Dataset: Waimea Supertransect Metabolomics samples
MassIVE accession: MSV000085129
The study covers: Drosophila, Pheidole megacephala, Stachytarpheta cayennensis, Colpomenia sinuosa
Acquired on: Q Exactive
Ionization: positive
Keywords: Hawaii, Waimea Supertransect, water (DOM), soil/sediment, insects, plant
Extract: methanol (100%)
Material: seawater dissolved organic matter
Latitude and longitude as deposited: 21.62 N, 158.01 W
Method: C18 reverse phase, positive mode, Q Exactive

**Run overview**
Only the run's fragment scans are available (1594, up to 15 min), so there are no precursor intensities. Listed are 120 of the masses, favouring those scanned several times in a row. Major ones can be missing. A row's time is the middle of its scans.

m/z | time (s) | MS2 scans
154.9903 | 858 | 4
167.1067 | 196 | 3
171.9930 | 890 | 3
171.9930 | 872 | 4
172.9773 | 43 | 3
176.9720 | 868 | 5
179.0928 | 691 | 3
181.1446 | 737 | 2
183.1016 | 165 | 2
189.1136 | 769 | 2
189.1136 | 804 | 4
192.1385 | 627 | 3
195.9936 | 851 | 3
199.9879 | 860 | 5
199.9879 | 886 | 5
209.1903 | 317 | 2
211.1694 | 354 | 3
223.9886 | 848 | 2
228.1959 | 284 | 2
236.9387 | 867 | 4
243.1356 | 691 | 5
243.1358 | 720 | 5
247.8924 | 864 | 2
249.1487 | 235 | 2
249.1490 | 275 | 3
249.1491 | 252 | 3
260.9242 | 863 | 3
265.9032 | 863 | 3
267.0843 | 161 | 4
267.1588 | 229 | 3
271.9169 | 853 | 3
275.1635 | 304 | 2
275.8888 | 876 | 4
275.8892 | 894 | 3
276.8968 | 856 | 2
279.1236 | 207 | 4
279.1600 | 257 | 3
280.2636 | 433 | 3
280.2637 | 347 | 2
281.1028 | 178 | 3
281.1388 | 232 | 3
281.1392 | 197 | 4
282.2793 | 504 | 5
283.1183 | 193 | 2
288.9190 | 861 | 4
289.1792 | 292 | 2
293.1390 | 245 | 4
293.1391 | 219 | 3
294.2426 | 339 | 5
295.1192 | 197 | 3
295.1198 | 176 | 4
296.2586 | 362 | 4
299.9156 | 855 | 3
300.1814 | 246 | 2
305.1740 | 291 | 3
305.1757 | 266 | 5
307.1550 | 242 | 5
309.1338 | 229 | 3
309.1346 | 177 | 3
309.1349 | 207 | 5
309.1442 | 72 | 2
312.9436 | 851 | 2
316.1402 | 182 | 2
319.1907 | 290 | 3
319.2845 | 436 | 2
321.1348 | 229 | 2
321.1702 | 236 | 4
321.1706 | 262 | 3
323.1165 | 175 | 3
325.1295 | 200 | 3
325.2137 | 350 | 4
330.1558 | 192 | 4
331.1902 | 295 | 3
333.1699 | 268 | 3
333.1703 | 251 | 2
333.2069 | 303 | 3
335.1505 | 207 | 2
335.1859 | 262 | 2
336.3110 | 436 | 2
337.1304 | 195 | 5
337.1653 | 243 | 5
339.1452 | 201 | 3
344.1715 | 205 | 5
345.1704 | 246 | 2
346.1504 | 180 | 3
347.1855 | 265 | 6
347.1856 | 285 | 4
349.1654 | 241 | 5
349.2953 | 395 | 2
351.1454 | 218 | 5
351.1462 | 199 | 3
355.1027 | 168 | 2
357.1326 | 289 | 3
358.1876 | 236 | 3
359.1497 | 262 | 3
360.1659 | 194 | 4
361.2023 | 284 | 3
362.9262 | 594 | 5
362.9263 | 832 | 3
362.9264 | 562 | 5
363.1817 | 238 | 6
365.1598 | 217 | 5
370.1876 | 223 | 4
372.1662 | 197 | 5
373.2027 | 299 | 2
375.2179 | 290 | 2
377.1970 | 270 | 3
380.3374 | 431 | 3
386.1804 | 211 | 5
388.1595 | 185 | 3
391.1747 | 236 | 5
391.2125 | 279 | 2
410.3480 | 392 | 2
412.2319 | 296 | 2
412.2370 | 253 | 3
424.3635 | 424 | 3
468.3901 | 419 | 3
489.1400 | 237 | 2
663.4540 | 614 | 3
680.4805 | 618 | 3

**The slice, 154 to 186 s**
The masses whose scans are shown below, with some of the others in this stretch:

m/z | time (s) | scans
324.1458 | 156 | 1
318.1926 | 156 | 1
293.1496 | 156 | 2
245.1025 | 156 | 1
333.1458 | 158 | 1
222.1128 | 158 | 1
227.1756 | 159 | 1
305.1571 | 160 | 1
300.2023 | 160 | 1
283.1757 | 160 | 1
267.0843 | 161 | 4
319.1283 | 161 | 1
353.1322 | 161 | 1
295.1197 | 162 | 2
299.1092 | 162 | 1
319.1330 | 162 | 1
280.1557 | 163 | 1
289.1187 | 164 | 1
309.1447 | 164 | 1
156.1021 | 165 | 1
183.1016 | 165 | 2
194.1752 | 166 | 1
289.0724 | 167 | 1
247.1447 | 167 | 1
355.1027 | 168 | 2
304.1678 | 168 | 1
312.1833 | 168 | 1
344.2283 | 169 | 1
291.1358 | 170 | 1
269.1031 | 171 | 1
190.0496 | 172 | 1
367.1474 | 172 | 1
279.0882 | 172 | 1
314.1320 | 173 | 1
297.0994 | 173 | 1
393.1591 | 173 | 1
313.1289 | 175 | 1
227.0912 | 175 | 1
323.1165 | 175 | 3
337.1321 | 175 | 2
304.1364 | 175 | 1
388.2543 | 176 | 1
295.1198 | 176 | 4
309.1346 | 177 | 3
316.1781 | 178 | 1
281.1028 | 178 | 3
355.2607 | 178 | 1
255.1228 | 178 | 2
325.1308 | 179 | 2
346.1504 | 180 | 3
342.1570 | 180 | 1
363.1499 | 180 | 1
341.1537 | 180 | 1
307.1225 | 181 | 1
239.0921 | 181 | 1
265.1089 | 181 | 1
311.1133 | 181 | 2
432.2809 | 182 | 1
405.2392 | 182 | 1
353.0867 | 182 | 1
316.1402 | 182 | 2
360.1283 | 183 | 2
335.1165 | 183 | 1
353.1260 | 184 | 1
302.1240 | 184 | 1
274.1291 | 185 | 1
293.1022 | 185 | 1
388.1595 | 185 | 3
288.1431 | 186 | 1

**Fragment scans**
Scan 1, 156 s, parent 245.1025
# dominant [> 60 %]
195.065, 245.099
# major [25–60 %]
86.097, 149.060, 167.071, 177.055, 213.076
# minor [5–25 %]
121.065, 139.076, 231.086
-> Mass differences fit CH4O to 213.076. By mass alone: 121.065 C8H9O+, 86.097 C5H12N+. No formula scored well. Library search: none.

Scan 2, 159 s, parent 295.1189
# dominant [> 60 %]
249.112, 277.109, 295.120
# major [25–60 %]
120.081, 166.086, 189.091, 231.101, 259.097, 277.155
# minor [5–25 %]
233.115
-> Mass differences fit H2O to 277.109. By mass alone: 120.081 C8H10N+. No formula scored well. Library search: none.

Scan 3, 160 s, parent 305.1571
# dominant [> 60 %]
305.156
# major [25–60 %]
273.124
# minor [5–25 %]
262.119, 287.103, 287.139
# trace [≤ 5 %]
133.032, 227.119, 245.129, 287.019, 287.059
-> Composition C12H26NaO7+; not identified further. Another ion of the same compound would help confirm this.

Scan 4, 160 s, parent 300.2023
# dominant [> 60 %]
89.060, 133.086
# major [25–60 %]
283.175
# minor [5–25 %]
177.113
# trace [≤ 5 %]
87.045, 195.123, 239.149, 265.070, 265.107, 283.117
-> Peaks explained: 283.175 C12H27O7+, 133.086 C6H13O3+, 89.060 C4H9O2+. C12H26O7, seen as [M+NH4]+; assigned to Hexaethylene glycol, OCCOCCOCCOCCOCCOCCO. Confidence 0.95.
Candidates for C12H26O7 [M+NH4]+, with the chance of each:
- Hexaethylene glycol, OCCOCCOCCOCCOCCOCCO (95%)
- not listed (5%)

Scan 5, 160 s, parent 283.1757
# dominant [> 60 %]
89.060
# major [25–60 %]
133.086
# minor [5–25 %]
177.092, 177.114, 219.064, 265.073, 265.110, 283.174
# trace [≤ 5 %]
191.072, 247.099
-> Comes out with scan 4, and the two masses fit one molecule, C12H26O7, as [M+NH4]+ there and [M+H]+ here. Peaks explained: 133.086 C6H13O3+, 89.060 C4H9O2+. Tentatively Hexaethylene glycol, OCCOCCOCCOCCOCCOCCO (C12H26O7, [M+H]+). Confidence 0.58. Likely class: Organooxygen compounds.
Candidates for C12H26O7 [M+H]+, with the chance of each:
- Hexaethylene glycol, OCCOCCOCCOCCOCCOCCO (58%)
- not listed (42%)

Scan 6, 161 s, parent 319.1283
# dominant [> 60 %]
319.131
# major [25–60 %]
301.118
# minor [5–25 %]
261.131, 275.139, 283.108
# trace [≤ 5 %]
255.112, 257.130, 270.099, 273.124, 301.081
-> Mass differences fit H2O to 301.118, 2 H2O to 283.108, CO2 to 275.139, CH2O2 to 273.124. Formula candidates: C16H19N2O5+, score 0.89; C12H25NaO6P+, score 0.09. The first would be C16H18N2O5 as [M+H]+. Under C16H19N2O5+: peaks explained: 301.118 C16H17N2O4+, 283.108 C16H15N2O3+, 275.139 C15H19N2O3+, 273.124 C15H17N2O3+. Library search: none.

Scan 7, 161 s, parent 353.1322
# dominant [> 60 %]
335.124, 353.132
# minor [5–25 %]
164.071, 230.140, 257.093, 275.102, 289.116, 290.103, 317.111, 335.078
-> Mass differences fit H2O to 335.124, 2 H2O to 317.111, CH2O2 + H2O to 289.116. Formula candidates: C14H22N2NaO7+, score 0.75. The first would be C14H22N2O7 as [M+Na]+. Under C14H22N2NaO7+: assigned ions: 335.124 C14H20N2NaO6+, 289.116 C13H18N2NaO4+, 275.102 C12H16N2NaO4+, 257.093 C14H13N2O3+, 230.140 C11H20NO4+, 164.071 C9H10NO2+. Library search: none.

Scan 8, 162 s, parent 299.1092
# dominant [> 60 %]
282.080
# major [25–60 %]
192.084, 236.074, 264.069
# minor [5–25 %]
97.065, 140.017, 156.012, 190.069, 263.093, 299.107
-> Tentative composition C12H20NaO7+. This scan alone may not settle the call.

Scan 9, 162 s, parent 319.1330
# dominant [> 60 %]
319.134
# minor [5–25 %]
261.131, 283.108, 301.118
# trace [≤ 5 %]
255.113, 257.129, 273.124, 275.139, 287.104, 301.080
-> No formula scored well. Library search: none.

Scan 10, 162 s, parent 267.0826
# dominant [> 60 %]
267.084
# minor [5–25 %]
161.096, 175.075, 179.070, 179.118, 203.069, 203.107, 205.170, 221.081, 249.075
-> Tentative composition C11H16NaO6+. This scan alone may not settle the call. Confidence 0.67.

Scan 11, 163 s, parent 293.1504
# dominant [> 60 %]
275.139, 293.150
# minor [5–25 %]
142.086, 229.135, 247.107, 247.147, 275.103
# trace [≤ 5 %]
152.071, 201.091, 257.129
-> Assigned ions: 275.139 C15H19N2O3+, 229.135 C14H17N2O+. Tentative composition C15H21N2O4+. Confidence 0.55.

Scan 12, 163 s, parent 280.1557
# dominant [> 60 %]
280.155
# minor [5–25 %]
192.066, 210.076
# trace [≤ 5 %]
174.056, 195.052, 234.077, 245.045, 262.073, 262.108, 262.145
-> Mass differences fit H2O to 262.145. Tentative composition C15H22NO4+. This scan alone may not settle the call. Confidence 0.77.

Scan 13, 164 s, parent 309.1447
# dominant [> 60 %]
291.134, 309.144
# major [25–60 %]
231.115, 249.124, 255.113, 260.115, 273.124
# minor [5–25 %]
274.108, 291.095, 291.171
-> Mass differences fit H2O to 291.134, 2 H2O to 273.124, 3 H2O to 255.113, C2H4O2 to 249.124. Likely formula C15H20N2O5 ([M+H]+, ion C15H21N2O5+). This scan alone may not settle the call. Confidence 0.71.

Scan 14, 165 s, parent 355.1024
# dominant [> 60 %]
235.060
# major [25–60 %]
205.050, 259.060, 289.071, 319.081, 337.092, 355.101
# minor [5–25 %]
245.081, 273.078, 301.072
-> Fragments: 319.081 C16H15O7+, 259.060 C14H11O5+, 235.060 C12H11O5+, 205.050 C11H9O4+. Tentative: Isobiflorin (C16H18O9, [M+H]+), C1(O)C(c2c(O)cc(O)c3c(=O)cc(C)oc23)OC(CO)C(O)C1O, or a close isomer.

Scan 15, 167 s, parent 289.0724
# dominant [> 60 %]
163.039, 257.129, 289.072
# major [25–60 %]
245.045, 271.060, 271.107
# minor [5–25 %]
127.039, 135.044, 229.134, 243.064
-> Assigned product ions: 271.060 C15H11O5+, 245.045 C13H9O5+, 163.039 C9H7O3+, 127.039 C6H7O3+. Likely formula C15H12O6 ([M+H]+, ion C15H13O6+). Confidence 0.81.

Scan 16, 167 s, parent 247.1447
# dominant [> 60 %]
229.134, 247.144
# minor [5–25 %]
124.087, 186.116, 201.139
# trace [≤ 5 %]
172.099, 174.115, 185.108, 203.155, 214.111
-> Fragment formulas: 229.134 C14H17N2O+, 201.139 C13H17N2+. Composition C14H19N2O2+; not identified further. Confidence 1.00.

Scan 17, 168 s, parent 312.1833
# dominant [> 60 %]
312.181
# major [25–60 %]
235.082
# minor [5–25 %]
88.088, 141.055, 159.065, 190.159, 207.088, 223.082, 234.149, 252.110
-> By mass alone: 88.088 C3H10N3+. No formula scored well. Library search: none.

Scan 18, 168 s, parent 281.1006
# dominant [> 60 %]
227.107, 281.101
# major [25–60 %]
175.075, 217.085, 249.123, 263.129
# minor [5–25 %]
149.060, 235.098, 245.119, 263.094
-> Mass differences fit CH2O2 + H2O to 217.085. Tentative composition C14H17O6+. This scan alone may not settle the call.

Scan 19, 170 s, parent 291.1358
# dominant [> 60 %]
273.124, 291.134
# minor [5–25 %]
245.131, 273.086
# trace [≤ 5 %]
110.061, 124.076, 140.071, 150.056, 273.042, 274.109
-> Mass differences fit CH2O2 to 245.131. Composition C15H19N2O4+; not identified further. This scan alone may not settle the call. Confidence 0.94.

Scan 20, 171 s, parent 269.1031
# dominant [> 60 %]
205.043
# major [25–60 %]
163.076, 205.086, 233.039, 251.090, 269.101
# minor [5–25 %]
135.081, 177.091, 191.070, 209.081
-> Composition C13H17O6+; not identified further. This scan alone may not settle the call. Confidence 0.97.

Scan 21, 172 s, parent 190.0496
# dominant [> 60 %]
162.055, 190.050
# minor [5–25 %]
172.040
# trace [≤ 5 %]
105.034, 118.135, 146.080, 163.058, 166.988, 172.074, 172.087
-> Fragments: 172.040 C10H6NO2+, 162.055 C9H8NO2+. Likely formula C10H7NO3 ([M+H]+, ion C10H8NO3+). Confidence 0.92.
Candidates for C10H7NO3 [M+H]+, with the chance of each:
- 1-oxo-1,2-dihydroisoquinoline-3-carboxylic acid, O=C(O)c1cc2ccccc2c(O)n1 (18%)
- (8-hydroxyquinolin-2-yl) formate, O=COc1ccc2cccc(O)c2n1 (9%)
- 8-hydroxy-2-quinolinecarboxylic acid, O=C(O)c1ccc2cccc(O)c2n1 (8%)
- not listed (65%)

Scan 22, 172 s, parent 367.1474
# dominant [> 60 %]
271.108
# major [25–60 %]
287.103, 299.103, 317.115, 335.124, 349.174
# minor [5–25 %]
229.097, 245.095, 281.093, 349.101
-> Tentative composition C21H20FN2O3+. This scan alone may not settle the call.

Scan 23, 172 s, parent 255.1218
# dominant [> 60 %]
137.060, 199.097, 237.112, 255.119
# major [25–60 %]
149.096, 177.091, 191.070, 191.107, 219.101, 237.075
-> Mass differences fit H2O to 237.112, 2 H2O to 219.101, CH2O2 + H2O to 191.107. No formula scored well. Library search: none.

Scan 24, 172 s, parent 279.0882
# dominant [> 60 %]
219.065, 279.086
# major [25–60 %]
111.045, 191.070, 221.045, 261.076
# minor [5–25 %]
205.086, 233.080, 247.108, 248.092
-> By mass alone: 111.045 C6H7O2+. No formula scored well. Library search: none.

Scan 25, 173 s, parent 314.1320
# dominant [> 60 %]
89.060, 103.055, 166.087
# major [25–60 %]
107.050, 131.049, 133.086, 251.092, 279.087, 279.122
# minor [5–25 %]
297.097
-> By mass alone: 107.050 C7H7O+, 103.055 C8H7+, 89.060 C4H9O2+. No formula scored well. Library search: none.

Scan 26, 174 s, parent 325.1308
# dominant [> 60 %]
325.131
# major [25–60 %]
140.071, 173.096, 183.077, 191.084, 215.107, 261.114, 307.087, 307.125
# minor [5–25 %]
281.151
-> Likely calcium adduct ion: CaC13H23N3O4+. Confidence 0.65.

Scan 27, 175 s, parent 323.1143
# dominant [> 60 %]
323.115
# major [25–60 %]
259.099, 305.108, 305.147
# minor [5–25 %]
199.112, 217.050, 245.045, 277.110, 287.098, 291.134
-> Mass differences fit CH2O2 to 277.110, CH2O2 + H2O to 259.099. Tentative composition C16H19O7+. This scan alone may not settle the call. Confidence 0.71.

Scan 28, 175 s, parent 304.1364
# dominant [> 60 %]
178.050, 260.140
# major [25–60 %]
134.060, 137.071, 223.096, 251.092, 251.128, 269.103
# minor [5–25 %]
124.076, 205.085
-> Reads as metal adduct ion. Confidence 0.51.

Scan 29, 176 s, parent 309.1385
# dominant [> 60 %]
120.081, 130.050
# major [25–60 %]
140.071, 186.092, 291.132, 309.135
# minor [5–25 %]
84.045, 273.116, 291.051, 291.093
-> By mass alone: 120.081 C8H10N+, 84.045 C4H6NO+. No formula scored well. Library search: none.

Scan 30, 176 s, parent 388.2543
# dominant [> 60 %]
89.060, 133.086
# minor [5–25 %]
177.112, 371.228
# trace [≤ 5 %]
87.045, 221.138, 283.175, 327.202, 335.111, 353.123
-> Mass differences fit NH3 to 371.228. Fragments: 371.228 C16H35O9+, 177.112 C8H17O4+, 133.086 C6H13O3+, 89.060 C4H9O2+. [M+NH4]+ of C16H34O9, probably Octaethylene glycol, OCCOCCOCCOCCOCCOCCOCCOCCO. Confidence 0.90. Likely class: Organooxygen compounds.
Candidates for C16H34O9 [M+NH4]+, with the chance of each:
- Octaethylene glycol, OCCOCCOCCOCCOCCOCCOCCOCCO (90%)
- not listed (10%)

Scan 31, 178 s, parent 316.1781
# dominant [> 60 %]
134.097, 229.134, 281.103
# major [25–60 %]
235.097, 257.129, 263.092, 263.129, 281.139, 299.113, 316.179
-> By mass alone: 134.097 C9H12N+. No formula scored well. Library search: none.

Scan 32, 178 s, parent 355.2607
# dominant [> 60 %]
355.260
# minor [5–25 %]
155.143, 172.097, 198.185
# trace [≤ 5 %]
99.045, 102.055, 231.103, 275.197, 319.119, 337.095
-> By mass alone: 102.055 C4H8NO2+, 99.045 C5H7O2+. Formula candidates: C19H35N2O4+, score 0.10. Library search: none.

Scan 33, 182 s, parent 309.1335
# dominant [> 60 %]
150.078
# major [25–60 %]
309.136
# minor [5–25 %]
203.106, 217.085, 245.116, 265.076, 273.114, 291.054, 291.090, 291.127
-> Assigned ions: 273.114 C16H17O4+, 217.085 C13H13O3+. Tentative composition C16H21O6+. Much of the strong signal is not assigned to this ion.

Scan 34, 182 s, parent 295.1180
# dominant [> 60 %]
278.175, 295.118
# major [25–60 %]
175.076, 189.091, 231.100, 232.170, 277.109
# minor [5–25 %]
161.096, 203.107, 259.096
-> Mass differences fit H2O to 277.109. Peaks explained: 277.109 C15H17O5+, 189.091 C12H13O2+. Tentative composition C15H19O6+. Confidence 0.75.

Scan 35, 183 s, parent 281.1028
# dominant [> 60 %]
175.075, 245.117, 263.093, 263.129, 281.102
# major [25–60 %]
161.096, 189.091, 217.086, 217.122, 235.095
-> Mass differences fit H2O to 263.093, CH2O2 + H2O to 217.086. Likely formula C14H16O6 ([M+H]+, ion C14H17O6+). This scan alone may not settle the call. Confidence 0.74.

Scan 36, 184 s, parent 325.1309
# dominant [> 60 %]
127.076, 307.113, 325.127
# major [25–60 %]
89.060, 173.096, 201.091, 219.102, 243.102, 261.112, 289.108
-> By mass alone: 89.060 C4H9O2+. No formula scored well. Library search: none.

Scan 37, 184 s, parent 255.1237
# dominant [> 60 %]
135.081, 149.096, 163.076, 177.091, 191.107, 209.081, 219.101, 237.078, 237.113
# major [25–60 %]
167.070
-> Mass differences fit H2O to 237.113, C2H6O to 209.081. Formula candidates: C13H19O5+, score 0.82. The first would be C13H18O5 as [M+H]+. Under C13H19O5+: peaks explained: 237.113 C13H17O4+, 191.107 C12H15O2+, 135.081 C9H11O+. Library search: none. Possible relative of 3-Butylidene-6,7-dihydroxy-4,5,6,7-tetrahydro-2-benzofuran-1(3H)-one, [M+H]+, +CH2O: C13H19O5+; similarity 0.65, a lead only.

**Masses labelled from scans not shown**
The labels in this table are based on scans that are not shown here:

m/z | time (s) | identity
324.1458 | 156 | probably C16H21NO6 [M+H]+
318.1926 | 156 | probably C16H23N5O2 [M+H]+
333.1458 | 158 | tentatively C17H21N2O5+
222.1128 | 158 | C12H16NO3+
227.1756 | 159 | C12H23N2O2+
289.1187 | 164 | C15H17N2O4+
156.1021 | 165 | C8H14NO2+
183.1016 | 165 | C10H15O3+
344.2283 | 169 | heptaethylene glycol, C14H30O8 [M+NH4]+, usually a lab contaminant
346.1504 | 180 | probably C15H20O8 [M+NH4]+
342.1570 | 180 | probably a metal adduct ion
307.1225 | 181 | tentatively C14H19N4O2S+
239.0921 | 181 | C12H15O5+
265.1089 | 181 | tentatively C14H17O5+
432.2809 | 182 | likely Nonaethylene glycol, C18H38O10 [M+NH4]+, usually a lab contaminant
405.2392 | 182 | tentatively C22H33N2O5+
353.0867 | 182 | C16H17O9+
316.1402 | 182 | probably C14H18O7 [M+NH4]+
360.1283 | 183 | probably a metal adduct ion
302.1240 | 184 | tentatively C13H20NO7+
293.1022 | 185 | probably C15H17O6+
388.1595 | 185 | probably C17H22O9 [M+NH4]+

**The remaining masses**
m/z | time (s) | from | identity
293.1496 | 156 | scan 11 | tentatively C15H21N2O4+
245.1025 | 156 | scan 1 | not assigned
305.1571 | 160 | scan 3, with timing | probably [M+Na]+ of the molecule that gives 300.2023 (Hexaethylene glycol), usually a lab contaminant
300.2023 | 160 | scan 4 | Hexaethylene glycol, C12H26O7 [M+NH4]+, usually a lab contaminant
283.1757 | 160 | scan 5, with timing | probably [M+H]+ of the molecule that gives 300.2023 (Hexaethylene glycol), usually a lab contaminant
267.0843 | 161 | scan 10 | tentatively C11H16NaO6+
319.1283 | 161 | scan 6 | not assigned
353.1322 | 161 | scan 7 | not assigned
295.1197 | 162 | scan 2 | not assigned
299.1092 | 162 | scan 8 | tentatively C12H20NaO7+
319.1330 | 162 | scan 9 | not assigned
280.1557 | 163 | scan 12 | tentatively C15H22NO4+
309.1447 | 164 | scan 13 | probably C15H20N2O5 [M+H]+
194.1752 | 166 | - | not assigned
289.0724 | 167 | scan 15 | probably C15H12O6 [M+H]+
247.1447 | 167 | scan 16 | C14H19N2O2+
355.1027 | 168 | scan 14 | tentatively Isobiflorin or an isomer, C16H18O9 [M+H]+
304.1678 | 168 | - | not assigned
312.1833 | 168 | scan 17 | not assigned
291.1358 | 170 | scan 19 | probably C15H19N2O4+
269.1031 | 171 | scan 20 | probably C13H17O6+
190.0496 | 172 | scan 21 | probably C10H7NO3 [M+H]+
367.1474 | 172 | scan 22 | tentatively C21H20FN2O3+
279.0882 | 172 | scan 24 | not assigned
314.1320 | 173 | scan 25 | not assigned
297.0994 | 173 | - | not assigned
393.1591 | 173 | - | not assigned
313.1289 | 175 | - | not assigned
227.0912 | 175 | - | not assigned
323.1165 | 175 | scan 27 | tentatively C16H19O7+
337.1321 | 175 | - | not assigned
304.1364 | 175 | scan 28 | probably a metal adduct ion
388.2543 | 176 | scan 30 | likely Octaethylene glycol, C16H34O9 [M+NH4]+, usually a lab contaminant
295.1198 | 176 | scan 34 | tentatively C15H19O6+
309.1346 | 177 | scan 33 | tentatively C16H21O6+ (the spectrum may be mixed)
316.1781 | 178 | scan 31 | not assigned
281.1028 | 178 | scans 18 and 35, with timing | probably [M+H-H2O]+ of the molecule that gives 316.1402 (C14H18O7)
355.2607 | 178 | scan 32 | not assigned
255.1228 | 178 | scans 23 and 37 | not assigned
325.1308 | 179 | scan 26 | probably a calcium adduct ion
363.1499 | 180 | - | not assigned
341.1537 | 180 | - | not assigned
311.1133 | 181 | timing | probably [M+H-H2O]+ of the molecule that gives 346.1504 (C15H20O8)
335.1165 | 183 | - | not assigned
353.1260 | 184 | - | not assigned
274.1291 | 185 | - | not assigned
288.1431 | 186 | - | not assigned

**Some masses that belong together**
- At 160 s, 3 masses probably come from one molecule, Hexaethylene glycol (C12H26O7), usually a lab contaminant: 300.2023 [M+NH4]+, 283.1757 [M+H]+ and 305.1571 [M+Na]+.
- At 180 s, 2 masses probably come from one molecule, C15H20O8: 346.1504 [M+NH4]+ and 311.1133 [M+H-H2O]+.
- At 182 s, 2 masses probably come from one molecule, C14H18O7: 316.1402 [M+NH4]+ and 281.1028 [M+H-H2O]+.